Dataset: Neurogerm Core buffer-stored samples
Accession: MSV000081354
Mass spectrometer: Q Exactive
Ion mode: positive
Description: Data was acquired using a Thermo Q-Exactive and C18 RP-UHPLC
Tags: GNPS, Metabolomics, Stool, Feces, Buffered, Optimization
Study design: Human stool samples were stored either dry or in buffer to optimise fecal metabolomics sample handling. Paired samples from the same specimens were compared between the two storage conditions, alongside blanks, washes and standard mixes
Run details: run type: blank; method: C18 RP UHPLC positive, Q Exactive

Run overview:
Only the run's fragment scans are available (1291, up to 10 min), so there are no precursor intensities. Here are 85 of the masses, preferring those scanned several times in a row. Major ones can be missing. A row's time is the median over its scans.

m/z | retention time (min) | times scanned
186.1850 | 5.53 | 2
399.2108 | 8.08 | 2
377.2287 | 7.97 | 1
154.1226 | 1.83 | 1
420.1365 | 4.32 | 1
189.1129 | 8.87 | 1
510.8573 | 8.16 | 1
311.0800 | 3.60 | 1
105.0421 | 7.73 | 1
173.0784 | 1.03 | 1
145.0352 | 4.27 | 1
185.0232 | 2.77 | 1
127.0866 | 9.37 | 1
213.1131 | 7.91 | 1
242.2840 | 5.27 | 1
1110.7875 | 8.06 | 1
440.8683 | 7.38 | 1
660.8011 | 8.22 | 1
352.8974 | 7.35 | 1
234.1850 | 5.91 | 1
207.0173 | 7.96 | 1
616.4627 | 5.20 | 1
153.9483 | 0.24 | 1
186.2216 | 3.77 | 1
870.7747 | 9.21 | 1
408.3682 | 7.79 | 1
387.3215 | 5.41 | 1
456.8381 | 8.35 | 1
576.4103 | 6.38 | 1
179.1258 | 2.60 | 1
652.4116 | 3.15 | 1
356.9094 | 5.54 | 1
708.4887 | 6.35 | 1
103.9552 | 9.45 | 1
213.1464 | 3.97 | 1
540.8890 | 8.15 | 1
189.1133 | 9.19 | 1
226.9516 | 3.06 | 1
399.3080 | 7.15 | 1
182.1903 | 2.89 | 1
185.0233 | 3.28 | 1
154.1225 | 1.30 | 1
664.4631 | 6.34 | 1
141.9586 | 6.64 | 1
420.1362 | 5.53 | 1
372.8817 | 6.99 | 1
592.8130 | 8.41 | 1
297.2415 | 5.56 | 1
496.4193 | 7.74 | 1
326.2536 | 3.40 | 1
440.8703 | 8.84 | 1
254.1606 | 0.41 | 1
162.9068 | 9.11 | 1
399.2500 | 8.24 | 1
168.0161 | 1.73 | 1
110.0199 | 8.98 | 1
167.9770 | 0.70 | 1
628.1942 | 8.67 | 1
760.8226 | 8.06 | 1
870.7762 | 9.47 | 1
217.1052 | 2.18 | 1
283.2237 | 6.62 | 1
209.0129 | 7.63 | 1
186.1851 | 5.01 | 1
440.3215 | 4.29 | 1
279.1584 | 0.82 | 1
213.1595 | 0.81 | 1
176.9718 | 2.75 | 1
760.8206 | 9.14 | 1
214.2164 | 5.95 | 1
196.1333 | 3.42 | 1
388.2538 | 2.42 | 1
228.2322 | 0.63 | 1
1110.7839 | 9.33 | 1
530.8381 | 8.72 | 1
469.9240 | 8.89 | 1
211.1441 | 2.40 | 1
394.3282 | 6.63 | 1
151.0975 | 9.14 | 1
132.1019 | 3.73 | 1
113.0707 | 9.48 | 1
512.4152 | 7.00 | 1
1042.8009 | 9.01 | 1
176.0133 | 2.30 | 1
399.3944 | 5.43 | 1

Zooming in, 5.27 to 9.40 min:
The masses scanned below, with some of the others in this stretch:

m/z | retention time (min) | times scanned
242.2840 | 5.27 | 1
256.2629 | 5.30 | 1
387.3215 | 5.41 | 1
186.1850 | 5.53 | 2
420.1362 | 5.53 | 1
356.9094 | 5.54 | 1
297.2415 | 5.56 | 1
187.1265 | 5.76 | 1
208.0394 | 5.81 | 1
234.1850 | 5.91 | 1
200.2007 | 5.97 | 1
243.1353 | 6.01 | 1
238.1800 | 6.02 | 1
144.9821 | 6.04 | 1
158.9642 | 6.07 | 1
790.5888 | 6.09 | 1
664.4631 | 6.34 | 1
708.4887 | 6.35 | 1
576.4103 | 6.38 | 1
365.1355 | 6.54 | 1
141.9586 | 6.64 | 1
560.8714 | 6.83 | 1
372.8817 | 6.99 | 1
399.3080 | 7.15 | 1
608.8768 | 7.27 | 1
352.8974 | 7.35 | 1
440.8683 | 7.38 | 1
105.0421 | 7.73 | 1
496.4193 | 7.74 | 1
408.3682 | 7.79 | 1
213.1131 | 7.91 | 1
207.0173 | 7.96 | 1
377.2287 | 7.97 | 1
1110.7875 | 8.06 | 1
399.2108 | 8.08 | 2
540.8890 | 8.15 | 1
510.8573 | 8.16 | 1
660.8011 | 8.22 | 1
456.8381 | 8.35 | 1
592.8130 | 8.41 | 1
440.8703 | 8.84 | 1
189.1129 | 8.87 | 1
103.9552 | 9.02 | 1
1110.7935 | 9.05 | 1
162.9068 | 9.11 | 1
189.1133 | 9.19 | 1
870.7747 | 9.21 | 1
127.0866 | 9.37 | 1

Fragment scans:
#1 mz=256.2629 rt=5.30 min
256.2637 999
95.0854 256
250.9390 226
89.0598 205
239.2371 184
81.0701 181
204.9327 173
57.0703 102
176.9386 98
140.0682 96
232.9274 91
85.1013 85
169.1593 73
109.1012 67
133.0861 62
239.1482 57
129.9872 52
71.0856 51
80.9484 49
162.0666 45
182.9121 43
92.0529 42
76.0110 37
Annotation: Ion formula probably C16H34NO+.

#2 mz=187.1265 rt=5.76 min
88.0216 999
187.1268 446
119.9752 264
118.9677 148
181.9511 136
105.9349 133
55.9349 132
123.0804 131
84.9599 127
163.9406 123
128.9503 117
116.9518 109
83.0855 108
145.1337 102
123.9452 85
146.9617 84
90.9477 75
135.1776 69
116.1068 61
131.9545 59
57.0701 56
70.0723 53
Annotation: Ion formula probably C9H19N2S+. The call may need more than this one scan.

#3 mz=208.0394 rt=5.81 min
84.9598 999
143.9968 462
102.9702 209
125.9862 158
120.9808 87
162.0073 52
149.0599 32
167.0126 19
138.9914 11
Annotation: Probably not a sample metabolite as such: calcium adduct ion, CaC7H10N3O2+.

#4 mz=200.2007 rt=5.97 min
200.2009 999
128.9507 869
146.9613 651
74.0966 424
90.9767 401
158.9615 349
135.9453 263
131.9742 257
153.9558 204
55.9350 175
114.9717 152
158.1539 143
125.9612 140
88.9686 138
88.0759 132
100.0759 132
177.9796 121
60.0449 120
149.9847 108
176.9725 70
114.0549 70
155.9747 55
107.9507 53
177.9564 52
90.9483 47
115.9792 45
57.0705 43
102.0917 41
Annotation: Likely formula C12H25NO ([M+H]+, ion C12H26NO+). Much of the strong signal is not assigned to this ion.

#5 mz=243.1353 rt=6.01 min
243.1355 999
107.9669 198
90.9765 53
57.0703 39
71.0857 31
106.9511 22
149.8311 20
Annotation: The ion is C14H20NaO2+. This ion alone may not settle the call.

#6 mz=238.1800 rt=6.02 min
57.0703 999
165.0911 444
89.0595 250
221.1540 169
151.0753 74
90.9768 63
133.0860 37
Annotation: [M+NH4]+ of C14H20O2; best candidate, uncertain: 2,6-Di-tert-butyl-1,4-benzoquinone, CC(C)(C)C1=CC(=O)C=C(C(C)(C)C)C1=O.
Ranked candidates for C14H20O2 [M+NH4]+:
  0.62 2,6-Di-tert-butyl-1,4-benzoquinone, CC(C)(C)C1=CC(=O)C=C(C(C)(C)C)C1=O
  0.12 CC(C)(C)C1=CC(=O)C(C(C)(C)C)=CC1=O
  0.26 not listed
Annotated peaks:
  57.0703: C4H9+
  151.0753: C9H11O2+
  165.0911: C10H13O2+
  221.1540: C14H21O2+

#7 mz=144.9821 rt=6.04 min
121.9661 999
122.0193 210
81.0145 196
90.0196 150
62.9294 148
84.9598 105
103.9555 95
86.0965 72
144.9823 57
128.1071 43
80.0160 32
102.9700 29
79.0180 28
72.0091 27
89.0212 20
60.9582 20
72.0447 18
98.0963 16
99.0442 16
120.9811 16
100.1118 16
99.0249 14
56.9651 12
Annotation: Likely inorganic or metal-containing ion. This scan alone may not settle the call.

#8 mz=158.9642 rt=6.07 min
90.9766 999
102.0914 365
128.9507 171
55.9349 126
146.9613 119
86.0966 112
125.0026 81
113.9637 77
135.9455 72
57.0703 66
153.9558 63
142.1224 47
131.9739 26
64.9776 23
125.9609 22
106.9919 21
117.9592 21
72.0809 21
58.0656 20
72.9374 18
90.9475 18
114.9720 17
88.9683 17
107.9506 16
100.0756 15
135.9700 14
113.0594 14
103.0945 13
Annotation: Likely salt cluster ion. This scan alone may not settle the call.

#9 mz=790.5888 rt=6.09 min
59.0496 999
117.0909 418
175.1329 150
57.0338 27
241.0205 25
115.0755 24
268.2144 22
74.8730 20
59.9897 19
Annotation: Likely CC(O)COC(C)COC(C)COC(C)COC(C)COC(C)COC(C)COC(C)COC(C)COC(C)COC(C)COC(C)COC(C)CO (C39H80O14, [M+NH4]+). Likely class: Organooxygen compounds.
Ranked candidates for C39H80O14 [M+NH4]+:
  0.77 CC(O)COC(C)COC(C)COC(C)COC(C)COC(C)COC(C)COC(C)COC(C)COC(C)COC(C)COC(C)COC(C)CO
  0.23 not listed
Annotated peaks:
  59.0496: C3H7O+
  117.0909: C6H13O2+
  175.1329: C9H19O3+

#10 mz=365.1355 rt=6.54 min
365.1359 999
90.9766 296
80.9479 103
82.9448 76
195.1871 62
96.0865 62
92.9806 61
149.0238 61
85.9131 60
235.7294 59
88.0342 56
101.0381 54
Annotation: The ion is C20H22NaO5+. This ion alone may not settle the call.

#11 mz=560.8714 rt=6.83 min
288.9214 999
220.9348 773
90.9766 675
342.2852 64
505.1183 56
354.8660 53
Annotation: Likely inorganic or metal-containing ion.

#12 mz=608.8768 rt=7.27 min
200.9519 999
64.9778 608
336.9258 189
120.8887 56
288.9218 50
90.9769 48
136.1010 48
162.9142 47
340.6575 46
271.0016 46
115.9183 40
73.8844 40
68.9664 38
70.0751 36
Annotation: Likely inorganic or metal-containing ion.

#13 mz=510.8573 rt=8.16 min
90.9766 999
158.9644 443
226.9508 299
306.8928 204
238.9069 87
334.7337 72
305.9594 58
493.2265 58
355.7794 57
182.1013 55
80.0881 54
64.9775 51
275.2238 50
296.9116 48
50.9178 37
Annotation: Likely inorganic or metal-containing ion.

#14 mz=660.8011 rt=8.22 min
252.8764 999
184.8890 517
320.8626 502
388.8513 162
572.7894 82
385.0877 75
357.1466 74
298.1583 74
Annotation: Likely inorganic or metal-containing ion.

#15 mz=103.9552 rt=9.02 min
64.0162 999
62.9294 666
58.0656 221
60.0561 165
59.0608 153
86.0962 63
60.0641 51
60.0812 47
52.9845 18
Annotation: No formula scored well. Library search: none.

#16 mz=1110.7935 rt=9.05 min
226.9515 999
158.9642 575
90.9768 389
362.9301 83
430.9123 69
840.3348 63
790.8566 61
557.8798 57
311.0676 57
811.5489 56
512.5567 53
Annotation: Likely salt cluster ion.

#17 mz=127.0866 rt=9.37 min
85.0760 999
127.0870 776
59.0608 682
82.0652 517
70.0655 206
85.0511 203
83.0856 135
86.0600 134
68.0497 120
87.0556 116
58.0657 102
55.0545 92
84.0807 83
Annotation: Likely formula C6H10N2O ([M+H]+, ion C6H11N2O+).
Annotated peaks:
  55.0545: C4H7+
  58.0657: C3H8N+
  59.0608: C2H7N2+
  68.0497: C4H6N+
  70.0655: C4H8N+
  82.0652: C5H8N+
  84.0807: C5H10N+
  85.0760: C4H9N2+
  86.0600: C4H8NO+
  87.0556: C3H7N2O+
  127.0870: precursor

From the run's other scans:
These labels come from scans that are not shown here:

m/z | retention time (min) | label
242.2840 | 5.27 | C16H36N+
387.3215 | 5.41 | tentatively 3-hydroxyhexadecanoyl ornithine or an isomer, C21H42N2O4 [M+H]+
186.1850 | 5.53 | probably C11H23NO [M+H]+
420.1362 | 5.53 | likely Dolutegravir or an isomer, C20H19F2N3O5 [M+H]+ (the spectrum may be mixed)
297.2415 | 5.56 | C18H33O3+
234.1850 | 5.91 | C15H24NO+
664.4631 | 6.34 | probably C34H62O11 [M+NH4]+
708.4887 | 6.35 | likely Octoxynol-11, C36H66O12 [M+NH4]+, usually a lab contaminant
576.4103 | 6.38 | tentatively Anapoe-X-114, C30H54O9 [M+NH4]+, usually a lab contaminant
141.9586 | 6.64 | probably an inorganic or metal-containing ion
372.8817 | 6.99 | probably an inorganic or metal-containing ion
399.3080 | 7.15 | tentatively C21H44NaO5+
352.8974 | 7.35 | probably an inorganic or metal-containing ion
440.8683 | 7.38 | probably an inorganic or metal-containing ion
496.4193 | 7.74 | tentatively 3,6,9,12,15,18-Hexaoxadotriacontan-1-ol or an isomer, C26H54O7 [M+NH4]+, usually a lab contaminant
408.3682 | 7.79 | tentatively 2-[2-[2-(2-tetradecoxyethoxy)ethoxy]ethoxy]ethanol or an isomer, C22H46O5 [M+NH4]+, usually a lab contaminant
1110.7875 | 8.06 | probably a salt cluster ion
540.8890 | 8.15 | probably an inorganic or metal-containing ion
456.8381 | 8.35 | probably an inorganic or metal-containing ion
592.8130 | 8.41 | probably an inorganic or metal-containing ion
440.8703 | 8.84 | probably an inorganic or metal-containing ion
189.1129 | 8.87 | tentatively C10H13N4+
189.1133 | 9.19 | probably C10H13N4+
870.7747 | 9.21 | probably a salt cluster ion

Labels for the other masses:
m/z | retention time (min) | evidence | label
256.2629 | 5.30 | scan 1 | tentatively C16H34NO+
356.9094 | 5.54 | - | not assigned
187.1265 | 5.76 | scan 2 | tentatively C9H19N2S+
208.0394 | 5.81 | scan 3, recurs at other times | probably a calcium adduct ion (perhaps background, or a peak's tail)
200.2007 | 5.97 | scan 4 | probably C12H25NO [M+H]+ (the spectrum may be mixed)
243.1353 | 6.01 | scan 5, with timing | probably [M+Na]+ of the molecule that gives 238.1800 (tentatively 2,6-Di-tert-butyl-1,4-benzoquinone), usually a lab contaminant
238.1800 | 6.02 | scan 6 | tentatively 2,6-Di-tert-butyl-1,4-benzoquinone, C14H20O2 [M+NH4]+, usually a lab contaminant
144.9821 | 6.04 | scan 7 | probably an inorganic or metal-containing ion
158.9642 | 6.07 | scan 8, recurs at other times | probably a salt cluster ion (perhaps background, or a peak's tail)
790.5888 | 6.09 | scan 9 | likely CC(O)COC(C)COC(C)COC(C)COC(C)COC(C)COC(C)COC(C)COC(C)COC(C)COC(C)COC(C)COC(C)CO, C39H80O14 [M+NH4]+, usually a lab contaminant
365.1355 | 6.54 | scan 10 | probably C20H22NaO5+
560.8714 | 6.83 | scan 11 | probably an inorganic or metal-containing ion
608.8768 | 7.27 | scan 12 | probably an inorganic or metal-containing ion
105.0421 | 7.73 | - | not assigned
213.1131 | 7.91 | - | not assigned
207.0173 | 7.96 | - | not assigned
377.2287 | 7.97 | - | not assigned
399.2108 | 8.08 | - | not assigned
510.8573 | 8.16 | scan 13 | probably an inorganic or metal-containing ion
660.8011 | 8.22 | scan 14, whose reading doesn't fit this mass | not assigned
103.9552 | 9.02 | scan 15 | not assigned
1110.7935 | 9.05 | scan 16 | probably a salt cluster ion
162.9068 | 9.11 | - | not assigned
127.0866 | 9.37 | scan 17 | probably C6H10N2O [M+H]+

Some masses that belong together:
- At 6.02 min, 2 masses probably come from one molecule, tentatively 2,6-Di-tert-butyl-1,4-benzoquinone (C14H20O2), usually a lab contaminant: 238.1800 [M+NH4]+ and 243.1353 [M+Na]+.